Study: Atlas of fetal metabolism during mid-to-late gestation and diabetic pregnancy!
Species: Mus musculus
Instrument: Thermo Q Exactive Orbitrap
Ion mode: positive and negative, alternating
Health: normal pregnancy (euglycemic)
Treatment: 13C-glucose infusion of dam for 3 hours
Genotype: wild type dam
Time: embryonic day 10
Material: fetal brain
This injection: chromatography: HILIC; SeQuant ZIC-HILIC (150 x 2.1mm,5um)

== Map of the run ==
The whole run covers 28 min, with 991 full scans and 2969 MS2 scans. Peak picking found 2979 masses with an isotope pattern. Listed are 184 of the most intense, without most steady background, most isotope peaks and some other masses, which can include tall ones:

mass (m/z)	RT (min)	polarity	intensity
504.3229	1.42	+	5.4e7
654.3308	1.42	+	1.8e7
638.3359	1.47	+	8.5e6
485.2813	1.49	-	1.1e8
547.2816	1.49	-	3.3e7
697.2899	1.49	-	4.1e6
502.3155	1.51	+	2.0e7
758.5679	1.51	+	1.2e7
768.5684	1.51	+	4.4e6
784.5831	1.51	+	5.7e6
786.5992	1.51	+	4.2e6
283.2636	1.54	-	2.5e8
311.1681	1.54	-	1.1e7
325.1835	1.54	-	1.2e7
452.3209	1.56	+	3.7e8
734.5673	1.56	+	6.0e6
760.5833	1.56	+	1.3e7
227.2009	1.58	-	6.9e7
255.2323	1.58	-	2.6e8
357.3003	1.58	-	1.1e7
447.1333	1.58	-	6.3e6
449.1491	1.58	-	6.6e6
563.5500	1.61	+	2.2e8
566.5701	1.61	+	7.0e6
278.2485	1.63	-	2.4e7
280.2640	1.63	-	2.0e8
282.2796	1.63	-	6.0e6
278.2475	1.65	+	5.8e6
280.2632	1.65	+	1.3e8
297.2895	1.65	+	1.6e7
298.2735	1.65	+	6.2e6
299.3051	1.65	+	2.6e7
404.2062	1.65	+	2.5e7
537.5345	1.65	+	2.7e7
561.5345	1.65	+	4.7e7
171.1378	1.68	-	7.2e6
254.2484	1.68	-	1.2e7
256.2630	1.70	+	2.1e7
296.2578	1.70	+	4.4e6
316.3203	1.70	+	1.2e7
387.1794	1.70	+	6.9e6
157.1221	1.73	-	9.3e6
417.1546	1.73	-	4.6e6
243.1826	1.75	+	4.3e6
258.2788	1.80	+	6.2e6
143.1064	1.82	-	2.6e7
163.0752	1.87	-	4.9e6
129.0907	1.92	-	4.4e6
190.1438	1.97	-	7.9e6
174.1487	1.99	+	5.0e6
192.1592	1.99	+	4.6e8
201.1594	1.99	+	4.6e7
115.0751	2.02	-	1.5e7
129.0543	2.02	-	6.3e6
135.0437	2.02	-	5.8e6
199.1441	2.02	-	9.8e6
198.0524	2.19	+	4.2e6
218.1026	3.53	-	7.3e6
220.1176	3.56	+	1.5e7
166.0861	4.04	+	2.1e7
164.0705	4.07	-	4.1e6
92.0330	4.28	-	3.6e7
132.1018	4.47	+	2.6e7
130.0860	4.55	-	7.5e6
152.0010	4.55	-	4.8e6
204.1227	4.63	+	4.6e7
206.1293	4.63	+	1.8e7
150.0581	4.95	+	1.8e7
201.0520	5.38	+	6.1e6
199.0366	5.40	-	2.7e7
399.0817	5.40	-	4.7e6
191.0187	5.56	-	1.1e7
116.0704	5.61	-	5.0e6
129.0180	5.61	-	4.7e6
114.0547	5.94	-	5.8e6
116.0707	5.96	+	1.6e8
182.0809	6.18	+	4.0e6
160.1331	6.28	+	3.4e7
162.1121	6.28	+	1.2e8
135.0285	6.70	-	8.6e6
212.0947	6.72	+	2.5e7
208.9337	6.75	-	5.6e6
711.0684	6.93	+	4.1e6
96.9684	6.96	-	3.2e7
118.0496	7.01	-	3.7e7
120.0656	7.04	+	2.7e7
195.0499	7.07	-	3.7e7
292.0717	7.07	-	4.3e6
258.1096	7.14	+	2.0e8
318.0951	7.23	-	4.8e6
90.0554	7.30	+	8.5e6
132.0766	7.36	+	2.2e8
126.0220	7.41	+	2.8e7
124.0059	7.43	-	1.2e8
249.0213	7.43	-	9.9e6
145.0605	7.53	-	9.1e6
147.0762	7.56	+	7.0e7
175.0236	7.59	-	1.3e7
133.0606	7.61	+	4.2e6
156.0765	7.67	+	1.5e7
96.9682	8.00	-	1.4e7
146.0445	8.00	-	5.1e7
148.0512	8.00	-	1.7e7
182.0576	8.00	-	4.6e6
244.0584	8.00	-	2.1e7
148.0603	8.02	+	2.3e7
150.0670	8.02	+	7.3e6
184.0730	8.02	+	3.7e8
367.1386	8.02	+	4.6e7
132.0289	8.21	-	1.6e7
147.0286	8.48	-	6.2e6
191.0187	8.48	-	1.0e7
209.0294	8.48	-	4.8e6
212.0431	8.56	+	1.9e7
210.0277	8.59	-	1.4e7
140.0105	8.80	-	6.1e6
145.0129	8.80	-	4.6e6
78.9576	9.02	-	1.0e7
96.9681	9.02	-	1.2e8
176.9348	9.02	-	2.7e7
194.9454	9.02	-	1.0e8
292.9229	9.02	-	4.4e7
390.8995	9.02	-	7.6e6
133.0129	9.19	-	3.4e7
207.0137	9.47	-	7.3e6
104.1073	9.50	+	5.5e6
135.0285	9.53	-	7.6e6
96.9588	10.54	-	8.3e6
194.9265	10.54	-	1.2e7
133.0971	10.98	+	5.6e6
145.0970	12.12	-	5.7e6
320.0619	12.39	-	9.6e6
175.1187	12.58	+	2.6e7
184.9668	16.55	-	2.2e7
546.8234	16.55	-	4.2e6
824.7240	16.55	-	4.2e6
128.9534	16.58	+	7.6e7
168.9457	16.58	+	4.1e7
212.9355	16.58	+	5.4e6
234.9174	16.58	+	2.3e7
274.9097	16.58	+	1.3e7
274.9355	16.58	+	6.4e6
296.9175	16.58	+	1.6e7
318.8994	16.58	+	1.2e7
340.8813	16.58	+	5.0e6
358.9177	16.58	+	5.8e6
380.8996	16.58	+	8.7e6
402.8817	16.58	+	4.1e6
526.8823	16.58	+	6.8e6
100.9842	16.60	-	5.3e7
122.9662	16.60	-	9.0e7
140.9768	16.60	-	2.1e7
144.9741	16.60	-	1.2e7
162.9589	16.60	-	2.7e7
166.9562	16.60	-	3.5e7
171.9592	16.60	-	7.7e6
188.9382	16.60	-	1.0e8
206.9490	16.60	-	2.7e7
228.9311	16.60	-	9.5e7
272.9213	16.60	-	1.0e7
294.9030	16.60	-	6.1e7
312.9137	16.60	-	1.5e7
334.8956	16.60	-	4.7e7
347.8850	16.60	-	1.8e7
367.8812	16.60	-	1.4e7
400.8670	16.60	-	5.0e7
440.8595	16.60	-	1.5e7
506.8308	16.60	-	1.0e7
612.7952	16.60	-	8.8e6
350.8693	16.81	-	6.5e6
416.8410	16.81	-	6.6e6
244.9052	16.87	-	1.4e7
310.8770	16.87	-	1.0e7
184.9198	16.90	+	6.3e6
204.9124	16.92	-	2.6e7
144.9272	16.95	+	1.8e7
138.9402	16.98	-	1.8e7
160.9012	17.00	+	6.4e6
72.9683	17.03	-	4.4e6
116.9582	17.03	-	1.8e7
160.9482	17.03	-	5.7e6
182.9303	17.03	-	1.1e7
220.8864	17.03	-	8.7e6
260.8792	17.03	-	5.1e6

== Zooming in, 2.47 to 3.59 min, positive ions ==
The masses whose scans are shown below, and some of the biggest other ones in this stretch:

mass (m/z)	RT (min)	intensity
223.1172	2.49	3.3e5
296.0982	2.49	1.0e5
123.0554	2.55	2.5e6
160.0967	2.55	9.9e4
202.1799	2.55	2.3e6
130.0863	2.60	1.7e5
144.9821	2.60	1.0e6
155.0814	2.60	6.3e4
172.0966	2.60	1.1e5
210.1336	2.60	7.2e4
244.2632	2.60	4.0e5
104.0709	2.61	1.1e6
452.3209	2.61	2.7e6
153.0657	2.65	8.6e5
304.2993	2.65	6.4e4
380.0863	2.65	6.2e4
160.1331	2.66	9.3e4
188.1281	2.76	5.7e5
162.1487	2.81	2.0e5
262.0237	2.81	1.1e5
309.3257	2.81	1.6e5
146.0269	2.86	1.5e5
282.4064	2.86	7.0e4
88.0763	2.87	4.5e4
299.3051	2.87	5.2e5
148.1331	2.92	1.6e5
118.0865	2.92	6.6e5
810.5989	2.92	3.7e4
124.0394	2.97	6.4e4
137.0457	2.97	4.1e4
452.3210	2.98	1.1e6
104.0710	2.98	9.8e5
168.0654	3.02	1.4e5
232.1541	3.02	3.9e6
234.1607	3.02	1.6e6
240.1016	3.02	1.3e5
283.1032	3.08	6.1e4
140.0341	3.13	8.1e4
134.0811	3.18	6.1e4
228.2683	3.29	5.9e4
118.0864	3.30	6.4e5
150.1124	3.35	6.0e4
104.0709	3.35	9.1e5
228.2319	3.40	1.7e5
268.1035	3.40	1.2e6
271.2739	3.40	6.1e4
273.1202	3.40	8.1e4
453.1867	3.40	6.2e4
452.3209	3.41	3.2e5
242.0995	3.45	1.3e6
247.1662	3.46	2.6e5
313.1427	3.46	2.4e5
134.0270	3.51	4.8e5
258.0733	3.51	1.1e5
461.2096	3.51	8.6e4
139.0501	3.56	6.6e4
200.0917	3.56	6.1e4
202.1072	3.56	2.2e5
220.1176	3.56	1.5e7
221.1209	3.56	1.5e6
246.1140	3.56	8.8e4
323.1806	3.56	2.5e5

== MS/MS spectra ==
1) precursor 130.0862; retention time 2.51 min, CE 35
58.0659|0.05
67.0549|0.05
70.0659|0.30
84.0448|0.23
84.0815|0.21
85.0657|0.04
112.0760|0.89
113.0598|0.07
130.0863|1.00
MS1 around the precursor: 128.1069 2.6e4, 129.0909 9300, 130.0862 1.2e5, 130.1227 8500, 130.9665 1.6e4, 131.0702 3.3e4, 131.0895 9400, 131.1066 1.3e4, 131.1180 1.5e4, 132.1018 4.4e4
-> Ion C6H12NO2+, likely [M+H]+ of C6H11NO2; structure open. Confidence 0.84.
Annotated peaks:
  130.0863 = C6H12NO2+ (precursor)
  113.0598 = C6H9O2+ (loss of NH3)
  112.0760 = C6H10NO+ (loss of H2O)
  85.0657 = C5H9O+ (loss of CH3NO)
  84.0815 = C5H10N+ (loss of CH2O2)
  84.0448 = C4H6NO+ (loss of C2H6O)
  70.0659 = C4H8N+ (loss of C2H4O2)
  67.0549 = C5H7+ (loss of CH5NO2)
  58.0659 = C3H8N+ (loss of C3H4O2)
Chance of each structure for C6H11NO2 [M+H]+:
  3-iminohexanoic acid, CCCC(=N)CC(=O)O: 0.06
  5-iminohexanoic acid, CC(=N)CCCC(=O)O: 0.04
  O=C(O)CC1CCCN1: 0.04
  not listed: 0.86

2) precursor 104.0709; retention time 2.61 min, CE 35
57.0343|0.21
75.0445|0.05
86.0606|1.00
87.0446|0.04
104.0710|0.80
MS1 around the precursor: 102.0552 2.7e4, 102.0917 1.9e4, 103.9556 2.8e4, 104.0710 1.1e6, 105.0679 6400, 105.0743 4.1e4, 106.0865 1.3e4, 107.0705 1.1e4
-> [M+H]+ of C4H9NO2; a weak lead is 3-aminoisobutanoic acid, CC(CN)C(=O)O or something close to it. Confidence 0.69.
Annotated peaks:
  104.0710 = C4H10NO2+ (precursor)
  87.0446 = C4H7O2+ (loss of NH3)
  86.0606 = C4H8NO+ (loss of H2O)
  75.0445 = C3H7O2+ (loss of CH3N)
  57.0343 = C3H5O+ (loss of CH5NO)
Chance of each structure for C4H9NO2 [M+H]+:
  3-aminoisobutanoic acid, CC(CN)C(=O)O: 0.39
  not listed: 0.61

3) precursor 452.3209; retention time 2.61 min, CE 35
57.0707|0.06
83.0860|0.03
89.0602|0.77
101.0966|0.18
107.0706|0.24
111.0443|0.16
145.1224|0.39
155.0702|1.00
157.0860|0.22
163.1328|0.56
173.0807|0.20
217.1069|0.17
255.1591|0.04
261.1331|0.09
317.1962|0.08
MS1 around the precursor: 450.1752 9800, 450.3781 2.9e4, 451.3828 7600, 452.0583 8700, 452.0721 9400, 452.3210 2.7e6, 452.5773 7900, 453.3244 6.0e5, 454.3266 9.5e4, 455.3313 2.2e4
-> [M+NH4]+ of C22H42O8, probably Bis[2-(2-butoxyethoxy)ethyl] hexandioate, CCCCOCCOCCOC(=O)CCCCC(=O)OCCOCCOCCCC. Confidence 0.71.
Annotated peaks:
  217.1069 = C10H17O5+
  173.0807 = C8H13O4+
  163.1328 = C8H19O3+
  157.0860 = C8H13O3+
  155.0702 = C8H11O3+
  145.1224 = C8H17O2+
  111.0443 = C6H7O2+
  107.0706 = C4H11O3+
  101.0966 = C6H13O+
  89.0602 = C4H9O2+
  57.0707 = C4H9+
Chance of each structure for C22H42O8 [M+NH4]+:
  Bis[2-(2-butoxyethoxy)ethyl] hexandioate, CCCCOCCOCCOC(=O)CCCCC(=O)OCCOCCOCCCC: 0.71
  bis[2-(2-butoxyethoxy)ethyl] 2-propylpropanedioate, CCCCOCCOCCOC(=O)C(CCC)C(=O)OCCOCCOCCCC: 0.03
  not listed: 0.26

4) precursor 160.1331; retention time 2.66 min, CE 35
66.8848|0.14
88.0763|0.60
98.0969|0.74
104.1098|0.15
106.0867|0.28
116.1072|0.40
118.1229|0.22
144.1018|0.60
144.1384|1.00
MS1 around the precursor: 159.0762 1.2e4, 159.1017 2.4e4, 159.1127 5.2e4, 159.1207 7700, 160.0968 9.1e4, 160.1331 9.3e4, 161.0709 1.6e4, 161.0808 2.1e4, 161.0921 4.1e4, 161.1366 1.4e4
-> Ion formula C8H18NO2+; adduct and structure open. Confidence 0.99.
Annotated peaks:
  144.1018 = C7H14NO2+ (loss of CH4)
  118.1229 = C6H16NO+ (loss of C2H2O)
  116.1072 = C6H14NO+ (loss of C2H4O)
  106.0867 = C4H12NO2+ (loss of C4H6)
  98.0969 = C6H12N+ (loss of C2H6O2)
  88.0763 = C4H10NO+ (loss of C4H8O)

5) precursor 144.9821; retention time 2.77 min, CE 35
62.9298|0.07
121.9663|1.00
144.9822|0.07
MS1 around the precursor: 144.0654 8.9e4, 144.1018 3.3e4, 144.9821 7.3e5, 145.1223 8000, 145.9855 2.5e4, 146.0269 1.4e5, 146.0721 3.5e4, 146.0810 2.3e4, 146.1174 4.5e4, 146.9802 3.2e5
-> Reads as inorganic or metal-containing ion. This scan alone may not settle the call. Confidence 0.78.

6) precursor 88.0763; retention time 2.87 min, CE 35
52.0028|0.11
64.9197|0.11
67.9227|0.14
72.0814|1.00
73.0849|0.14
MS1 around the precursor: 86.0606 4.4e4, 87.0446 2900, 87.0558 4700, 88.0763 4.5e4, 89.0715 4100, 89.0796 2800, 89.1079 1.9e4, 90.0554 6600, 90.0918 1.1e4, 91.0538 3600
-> Best ion formula, uncertain: C4H10NO+.

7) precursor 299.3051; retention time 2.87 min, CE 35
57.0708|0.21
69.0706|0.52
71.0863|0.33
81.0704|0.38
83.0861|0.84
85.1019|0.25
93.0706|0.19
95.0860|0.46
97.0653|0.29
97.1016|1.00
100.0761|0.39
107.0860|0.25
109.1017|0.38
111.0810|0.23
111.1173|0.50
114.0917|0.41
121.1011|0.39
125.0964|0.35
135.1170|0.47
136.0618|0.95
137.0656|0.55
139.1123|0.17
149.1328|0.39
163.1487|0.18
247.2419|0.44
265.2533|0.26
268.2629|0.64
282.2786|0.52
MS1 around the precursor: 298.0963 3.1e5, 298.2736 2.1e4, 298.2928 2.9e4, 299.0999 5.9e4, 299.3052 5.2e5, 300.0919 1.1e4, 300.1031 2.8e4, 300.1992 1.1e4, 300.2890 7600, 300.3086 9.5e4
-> Best ion formula, uncertain: C18H39N2O+. Confidence 0.63.
Annotated peaks:
  282.2786 = C18H36NO+ (loss of NH3)
  268.2629 = C17H34NO+ (loss of CH5N)
  163.1487 = C12H19+
  149.1328 = C11H17+
  139.1123 = C9H15O+
  135.1170 = C10H15+
  125.0964 = C8H13O+
  121.1011 = C9H13+
  114.0917 = C6H12NO+ (loss of C12H27N)
  111.1173 = C8H15+ (loss of C10H24N2O)
  111.0810 = C7H11O+
  109.1017 = C8H13+
  107.0860 = C8H11+
  100.0761 = C5H10NO+ (loss of C13H29N)
  97.1016 = C7H13+
  97.0653 = C6H9O+
  95.0860 = C7H11+
  93.0706 = C7H9+
  85.1019 = C6H13+
  83.0861 = C6H11+
  81.0704 = C6H9+
  71.0863 = C5H11+
  69.0706 = C5H9+
  57.0708 = C4H9+
Chance of each structure for C18H38N2O [M+H]+:
  12-aminooctadecanamide, CCCCCCC(N)CCCCCCCCCCC(N)=O: 0.15
  not listed: 0.85

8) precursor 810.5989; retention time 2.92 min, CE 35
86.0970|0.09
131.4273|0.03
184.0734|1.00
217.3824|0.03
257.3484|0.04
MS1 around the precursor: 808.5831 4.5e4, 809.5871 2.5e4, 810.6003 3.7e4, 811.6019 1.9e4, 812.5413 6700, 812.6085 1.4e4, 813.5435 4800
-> Ion C46H85NO8P+, likely [M+H]+ of C46H84NO8P; structure open. Confidence 0.93. Likely class: Glycerophospholipids.
Annotated peaks:
  184.0734 = C5H15NO4P+
  86.0970 = C5H12N+

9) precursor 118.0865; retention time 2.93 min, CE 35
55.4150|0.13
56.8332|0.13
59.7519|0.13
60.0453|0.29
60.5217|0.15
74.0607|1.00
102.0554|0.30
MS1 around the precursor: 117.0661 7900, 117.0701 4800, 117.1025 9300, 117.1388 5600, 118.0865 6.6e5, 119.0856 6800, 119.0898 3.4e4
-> Ion formula C5H12NO2+; adduct and structure open. Confidence 0.98.
Annotated peaks:
  102.0554 = C4H8NO2+ (loss of CH4)
  74.0607 = C3H8NO+ (loss of C2H4O)
  60.0453 = C2H6NO+ (loss of C3H6O)

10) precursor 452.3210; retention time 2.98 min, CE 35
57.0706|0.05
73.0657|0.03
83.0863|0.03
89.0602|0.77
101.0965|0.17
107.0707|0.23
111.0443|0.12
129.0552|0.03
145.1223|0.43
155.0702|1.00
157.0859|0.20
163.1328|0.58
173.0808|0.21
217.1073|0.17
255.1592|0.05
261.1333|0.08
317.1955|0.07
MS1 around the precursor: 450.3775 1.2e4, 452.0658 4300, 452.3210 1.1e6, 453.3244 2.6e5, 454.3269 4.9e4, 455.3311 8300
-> [M+NH4]+ of C22H42O8, probably Bis[2-(2-butoxyethoxy)ethyl] hexandioate, CCCCOCCOCCOC(=O)CCCCC(=O)OCCOCCOCCCC. Confidence 0.71.
Annotated peaks:
  217.1073 = C10H17O5+
  173.0808 = C8H13O4+
  163.1328 = C8H19O3+
  157.0859 = C8H13O3+
  155.0702 = C8H11O3+
  145.1223 = C8H17O2+
  111.0443 = C6H7O2+
  107.0707 = C4H11O3+
  101.0965 = C6H13O+
  89.0602 = C4H9O2+
  57.0706 = C4H9+
Chance of each structure for C22H42O8 [M+NH4]+:
  Bis[2-(2-butoxyethoxy)ethyl] hexandioate, CCCCOCCOCCOC(=O)CCCCC(=O)OCCOCCOCCCC: 0.71
  bis[2-(2-butoxyethoxy)ethyl] 2-propylpropanedioate, CCCCOCCOCCOC(=O)C(CCC)C(=O)OCCOCCOCCCC: 0.03
  not listed: 0.26

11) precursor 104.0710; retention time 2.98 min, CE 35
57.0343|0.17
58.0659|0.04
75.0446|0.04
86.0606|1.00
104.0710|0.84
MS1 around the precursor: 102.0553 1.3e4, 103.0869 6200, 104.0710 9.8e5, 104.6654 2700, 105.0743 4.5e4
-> [M+H]+ of C4H9NO2; a weak lead is 3-aminoisobutanoic acid, CC(CN)C(=O)O or something close to it. Confidence 0.70.
Annotated peaks:
  104.0710 = C4H10NO2+ (precursor)
  86.0606 = C4H8NO+ (loss of H2O)
  58.0659 = C3H8N+ (loss of CH2O2)
  57.0343 = C3H5O+ (loss of CH5NO)
Chance of each structure for C4H9NO2 [M+H]+:
  3-aminoisobutanoic acid, CC(CN)C(=O)O: 0.40
  not listed: 0.60

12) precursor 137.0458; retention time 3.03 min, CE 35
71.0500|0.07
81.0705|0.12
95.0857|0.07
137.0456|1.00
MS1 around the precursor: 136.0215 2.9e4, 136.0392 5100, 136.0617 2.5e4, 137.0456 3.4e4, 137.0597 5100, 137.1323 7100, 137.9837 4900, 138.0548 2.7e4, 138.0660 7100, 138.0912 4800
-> Best ion formula, uncertain: C5H5N4O+.

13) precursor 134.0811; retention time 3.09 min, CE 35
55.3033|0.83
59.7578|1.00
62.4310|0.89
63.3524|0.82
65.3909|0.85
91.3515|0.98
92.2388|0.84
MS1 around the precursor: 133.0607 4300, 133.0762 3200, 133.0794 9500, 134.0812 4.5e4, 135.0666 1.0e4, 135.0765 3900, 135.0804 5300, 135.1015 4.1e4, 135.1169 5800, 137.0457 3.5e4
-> Ion formula C5H12NO3+; adduct and structure open. This scan alone may not settle the call. Much of the strong signal is not assigned to this ion.

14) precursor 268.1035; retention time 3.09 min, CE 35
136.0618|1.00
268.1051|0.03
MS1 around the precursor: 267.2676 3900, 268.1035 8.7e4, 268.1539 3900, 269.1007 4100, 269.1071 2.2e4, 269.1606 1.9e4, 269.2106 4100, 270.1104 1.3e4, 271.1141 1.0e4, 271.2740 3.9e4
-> Ion formula C10H14N5O4+; adduct and structure open. This scan alone may not settle the call. Confidence 0.98.
Annotated peaks:
  268.1051 = C10H14N5O4+ (precursor)
  136.0618 = C5H6N5+ (loss of C5H8O4)
Chance of each structure for C10H13N5O4 [M+H]+:
  Adenosine, Nc1ncnc2c1ncn2C1OC(CO)C(O)C1O: 0.25
  2-(hydroxymethyl)-5-(2-imino-1H-purin-9-yl)oxolane-3,4-diol, N=c1nc2c(c[nH]1)ncn2C1OC(CO)C(O)C1O: 0.05
  Nc1nncc2c1ncn2C1OC(CO)C(O)C1O: 0.03
  not listed: 0.67

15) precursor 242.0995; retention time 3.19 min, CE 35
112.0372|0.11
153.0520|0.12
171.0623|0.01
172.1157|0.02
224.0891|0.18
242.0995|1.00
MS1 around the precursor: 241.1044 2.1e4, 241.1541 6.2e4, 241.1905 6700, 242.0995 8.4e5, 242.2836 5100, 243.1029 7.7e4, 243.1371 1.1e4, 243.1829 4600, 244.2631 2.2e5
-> [M+Na]+ of C9H17NO5, probably pantothenic acid, CC(C)(CO)C(O)C(=O)NCCC(=O)O. Confidence 0.85.
Annotated peaks:
  242.0995 = C9H17NNaO5+ (precursor)
  224.0891 = C9H15NNaO4+ (loss of H2O)
  171.0623 = C6H12NaO4+ (loss of C3H5NO)
  153.0520 = C6H10NaO3+ (loss of C3H7NO2)
  112.0372 = C3H7NNaO2+ (loss of C6H10O3)
Chance of each structure for C9H17NO5 [M+Na]+:
  pantothenic acid, CC(C)(CO)C(O)C(=O)NCCC(=O)O: 0.85
  not listed: 0.15

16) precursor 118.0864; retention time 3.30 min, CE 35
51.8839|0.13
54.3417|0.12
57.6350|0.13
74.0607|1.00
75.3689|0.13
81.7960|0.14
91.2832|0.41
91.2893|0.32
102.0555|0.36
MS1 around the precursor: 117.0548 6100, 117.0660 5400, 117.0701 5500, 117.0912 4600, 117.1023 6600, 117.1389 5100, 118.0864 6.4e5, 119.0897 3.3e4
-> Ion formula C5H12NO2+; adduct and structure open. Much of the strong signal is not assigned to this ion.

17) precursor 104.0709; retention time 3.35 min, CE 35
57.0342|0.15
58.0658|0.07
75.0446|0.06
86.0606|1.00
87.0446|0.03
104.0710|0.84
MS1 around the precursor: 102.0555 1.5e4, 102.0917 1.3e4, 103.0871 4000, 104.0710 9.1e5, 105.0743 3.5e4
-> [M+H]+ of C4H9NO2; a weak lead is 3-aminoisobutanoic acid, CC(CN)C(=O)O or something close to it. Confidence 0.70.
Annotated peaks:
  104.0710 = C4H10NO2+ (precursor)
  86.0606 = C4H8NO+ (loss of H2O)
  75.0446 = C3H7O2+ (loss of CH3N)
  58.0658 = C3H8N+ (loss of CH2O2)
  57.0342 = C3H5O+ (loss of CH5NO)
Chance of each structure for C4H9NO2 [M+H]+:
  3-aminoisobutanoic acid, CC(CN)C(=O)O: 0.40
  not listed: 0.60

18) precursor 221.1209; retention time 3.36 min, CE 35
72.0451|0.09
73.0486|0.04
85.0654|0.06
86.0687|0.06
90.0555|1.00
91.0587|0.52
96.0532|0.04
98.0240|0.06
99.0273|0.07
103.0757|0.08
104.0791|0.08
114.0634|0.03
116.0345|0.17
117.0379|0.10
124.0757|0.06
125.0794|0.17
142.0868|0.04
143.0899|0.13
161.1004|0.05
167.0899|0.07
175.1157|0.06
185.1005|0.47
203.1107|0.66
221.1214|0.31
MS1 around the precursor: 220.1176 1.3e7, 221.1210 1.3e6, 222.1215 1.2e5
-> Ion formula C9H18NO5+; adduct and structure open. What was isolated is the M+1 isotope of that ion.

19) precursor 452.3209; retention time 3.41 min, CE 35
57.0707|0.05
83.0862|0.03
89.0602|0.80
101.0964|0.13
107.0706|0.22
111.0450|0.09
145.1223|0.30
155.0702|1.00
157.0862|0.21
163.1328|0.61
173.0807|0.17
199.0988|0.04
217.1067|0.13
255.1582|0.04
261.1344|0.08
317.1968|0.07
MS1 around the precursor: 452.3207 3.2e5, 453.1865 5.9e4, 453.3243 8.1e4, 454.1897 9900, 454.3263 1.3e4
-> [M+NH4]+ of C22H42O8, probably Bis[2-(2-butoxyethoxy)ethyl] hexandioate, CCCCOCCOCCOC(=O)CCCCC(=O)OCCOCCOCCCC. Confidence 0.71.
Annotated peaks:
  217.1067 = C10H17O5+
  173.0807 = C8H13O4+
  163.1328 = C8H19O3+
  157.0862 = C8H13O3+
  155.0702 = C8H11O3+
  145.1223 = C8H17O2+
  111.0450 = C6H7O2+
  107.0706 = C4H11O3+
  101.0964 = C6H13O+
  89.0602 = C4H9O2+
  57.0707 = C4H9+
Chance of each structure for C22H42O8 [M+NH4]+:
  Bis[2-(2-butoxyethoxy)ethyl] hexandioate, CCCCOCCOCCOC(=O)CCCCC(=O)OCCOCCOCCCC: 0.71
  bis[2-(2-butoxyethoxy)ethyl] 2-propylpropanedioate, CCCCOCCOCCOC(=O)C(CCC)C(=O)OCCOCCOCCCC: 0.03
  not listed: 0.26

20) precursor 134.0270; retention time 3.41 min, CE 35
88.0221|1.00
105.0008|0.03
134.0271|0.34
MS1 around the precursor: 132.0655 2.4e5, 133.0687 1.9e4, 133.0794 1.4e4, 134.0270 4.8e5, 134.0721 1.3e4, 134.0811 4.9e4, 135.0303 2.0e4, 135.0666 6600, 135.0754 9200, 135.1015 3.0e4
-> [M+H]+ of C4H7NO2S, probably Thiazolidine-4-carboxylic acid, O=C(O)C1CSCN1. Confidence 0.84. Likely class: Carboxylic acids and derivatives.
Annotated peaks:
  134.0271 = C4H8NO2S+ (precursor)
  88.0221 = C3H6NS+ (loss of CH2O2)
Chance of each structure for C4H7NO2S [M+H]+:
  Thiazolidine-4-carboxylic acid, O=C(O)C1CSCN1: 0.84
  not listed: 0.16

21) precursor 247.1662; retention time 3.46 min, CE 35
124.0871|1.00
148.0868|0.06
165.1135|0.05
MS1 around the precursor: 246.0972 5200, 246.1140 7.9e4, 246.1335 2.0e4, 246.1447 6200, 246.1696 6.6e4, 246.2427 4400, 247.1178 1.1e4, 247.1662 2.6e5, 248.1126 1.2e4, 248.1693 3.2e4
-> Best ion formula, uncertain: C12H19N6+. Confidence 0.74.
Annotated peaks:
  165.1135 = C8H13N4+ (loss of C4H6N2)
  148.0868 = C8H10N3+ (loss of C4H9N3)
  124.0871 = C6H10N3+ (loss of C6H9N3)

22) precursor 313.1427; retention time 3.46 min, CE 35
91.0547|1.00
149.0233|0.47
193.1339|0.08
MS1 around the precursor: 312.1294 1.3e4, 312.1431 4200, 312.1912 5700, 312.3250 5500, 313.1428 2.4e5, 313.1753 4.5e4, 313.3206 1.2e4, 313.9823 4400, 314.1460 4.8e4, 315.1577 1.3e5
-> Likely Benzyl butyl phthalate, CCCCOC(=O)c1ccccc1C(=O)OCc1ccccc1 or a close isomer (C19H20O4, [M+H]+). Confidence 0.86. Likely class: Benzene and substituted derivatives.
Annotated peaks:
  149.0233 = C8H5O3+ (loss of C11H16O)
  91.0547 = C7H7+

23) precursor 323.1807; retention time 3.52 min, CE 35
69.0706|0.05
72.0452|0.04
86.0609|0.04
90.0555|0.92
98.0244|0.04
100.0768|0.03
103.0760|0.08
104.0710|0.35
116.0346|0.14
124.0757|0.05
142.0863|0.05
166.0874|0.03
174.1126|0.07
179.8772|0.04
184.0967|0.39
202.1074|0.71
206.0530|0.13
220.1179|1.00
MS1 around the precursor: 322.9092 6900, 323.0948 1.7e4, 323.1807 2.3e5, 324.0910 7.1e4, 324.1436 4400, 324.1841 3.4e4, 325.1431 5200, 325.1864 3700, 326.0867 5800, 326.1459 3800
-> Candidate ion formulas, none certain: C13H27N2O7+ 0.71. If right, neutral C13H26N2O7, [M+H]+. If C13H27N2O7+: fragment formulas: 220.1179 C9H18NO5+, 202.1074 C9H16NO4+, 174.1126 C8H16NO3+, 142.0863 C7H12NO2+, 124.0757 C7H10NO+, 116.0346 C4H6NO3+, 104.0710 C4H10NO2+, 103.0760 C5H11O2+, 90.0555 C3H8NO2+, 86.0609 C4H8NO+, 69.0706 C5H9+.

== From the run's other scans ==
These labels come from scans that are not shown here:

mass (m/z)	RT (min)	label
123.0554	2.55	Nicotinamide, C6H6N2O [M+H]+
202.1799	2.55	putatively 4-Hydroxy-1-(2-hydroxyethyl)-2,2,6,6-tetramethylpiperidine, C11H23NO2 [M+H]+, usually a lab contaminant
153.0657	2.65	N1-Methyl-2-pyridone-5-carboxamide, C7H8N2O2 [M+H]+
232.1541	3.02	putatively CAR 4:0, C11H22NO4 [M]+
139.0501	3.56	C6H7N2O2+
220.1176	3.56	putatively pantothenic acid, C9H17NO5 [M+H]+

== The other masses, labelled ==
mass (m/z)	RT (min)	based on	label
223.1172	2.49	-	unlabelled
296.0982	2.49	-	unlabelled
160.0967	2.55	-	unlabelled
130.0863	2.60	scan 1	probably C6H11NO2 [M+H]+
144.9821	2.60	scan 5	probably an inorganic or metal-containing ion
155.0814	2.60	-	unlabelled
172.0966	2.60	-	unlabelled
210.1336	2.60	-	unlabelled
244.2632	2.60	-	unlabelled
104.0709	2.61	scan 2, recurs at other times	tentatively 3-aminoisobutanoic acid or an isomer, C4H9NO2 [M+H]+ (perhaps background, or a peak's tail)
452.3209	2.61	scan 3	likely Bis[2-(2-butoxyethoxy)ethyl] hexandioate, C22H42O8 [M+NH4]+, usually a lab contaminant
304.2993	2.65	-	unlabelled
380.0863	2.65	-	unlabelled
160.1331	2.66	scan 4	C8H18NO2+
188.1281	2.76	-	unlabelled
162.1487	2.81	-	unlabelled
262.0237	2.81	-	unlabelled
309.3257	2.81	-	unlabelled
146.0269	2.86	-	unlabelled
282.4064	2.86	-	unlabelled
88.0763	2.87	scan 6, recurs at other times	tentatively C4H10NO+ (perhaps background, or a peak's tail)
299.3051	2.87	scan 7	tentatively C18H39N2O+
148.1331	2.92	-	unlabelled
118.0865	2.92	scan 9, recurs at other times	C5H12NO2+ (perhaps background, or a peak's tail)
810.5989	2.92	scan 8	probably C46H84NO8P [M+H]+
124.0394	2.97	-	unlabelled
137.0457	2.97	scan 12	tentatively C5H5N4O+
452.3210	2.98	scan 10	likely Bis[2-(2-butoxyethoxy)ethyl] hexandioate, C22H42O8 [M+NH4]+, usually a lab contaminant
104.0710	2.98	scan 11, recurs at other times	tentatively 3-aminoisobutanoic acid or an isomer, C4H9NO2 [M+H]+ (perhaps background, or a peak's tail)
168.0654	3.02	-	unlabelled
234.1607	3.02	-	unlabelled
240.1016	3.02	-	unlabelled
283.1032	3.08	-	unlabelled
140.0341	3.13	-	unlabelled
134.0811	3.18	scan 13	probably C5H12NO3+ (the spectrum may be mixed)
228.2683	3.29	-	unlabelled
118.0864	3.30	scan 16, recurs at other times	probably C5H12NO2+ (the spectrum may be mixed) (perhaps background, or a peak's tail)
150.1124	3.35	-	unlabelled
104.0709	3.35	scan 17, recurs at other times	tentatively 3-aminoisobutanoic acid or an isomer, C4H9NO2 [M+H]+ (perhaps background, or a peak's tail)
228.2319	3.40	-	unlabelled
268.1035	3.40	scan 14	probably C10H14N5O4+
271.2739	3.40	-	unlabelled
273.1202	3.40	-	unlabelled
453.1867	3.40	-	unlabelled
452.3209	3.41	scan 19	likely Bis[2-(2-butoxyethoxy)ethyl] hexandioate, C22H42O8 [M+NH4]+, usually a lab contaminant
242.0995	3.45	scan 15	likely pantothenic acid, C9H17NO5 [M+Na]+
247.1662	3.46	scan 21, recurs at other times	tentatively C12H19N6+ (perhaps background, or a peak's tail)
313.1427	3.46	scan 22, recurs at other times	likely Benzyl butyl phthalate or an isomer, C19H20O4 [M+H]+, usually a lab contaminant (perhaps background, or a peak's tail)
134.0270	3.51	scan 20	likely Thiazolidine-4-carboxylic acid, C4H7NO2S [M+H]+
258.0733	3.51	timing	probably [M+K]+ of the molecule that gives 242.0995 (likely pantothenic acid)
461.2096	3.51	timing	probably [2M+Na]+ of the molecule that gives 242.0995 (likely pantothenic acid)
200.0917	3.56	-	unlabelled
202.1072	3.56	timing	probably [M+H-H2O]+ of the molecule that gives 220.1176 (putatively pantothenic acid)
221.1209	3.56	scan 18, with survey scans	probably an isotope peak of 220.1176
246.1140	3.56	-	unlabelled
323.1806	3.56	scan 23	unlabelled

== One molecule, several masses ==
- At 3.45 min, 3 masses probably come from one molecule, likely pantothenic acid (C9H17NO5): 242.0995 [M+Na]+, 258.0733 [M+K]+ and 461.2096 [2M+Na]+.
- At 3.56 min, 2 masses probably come from one molecule, putatively pantothenic acid (C9H17NO5): 220.1176 [M+H]+ and 202.1072 [M+H-H2O]+.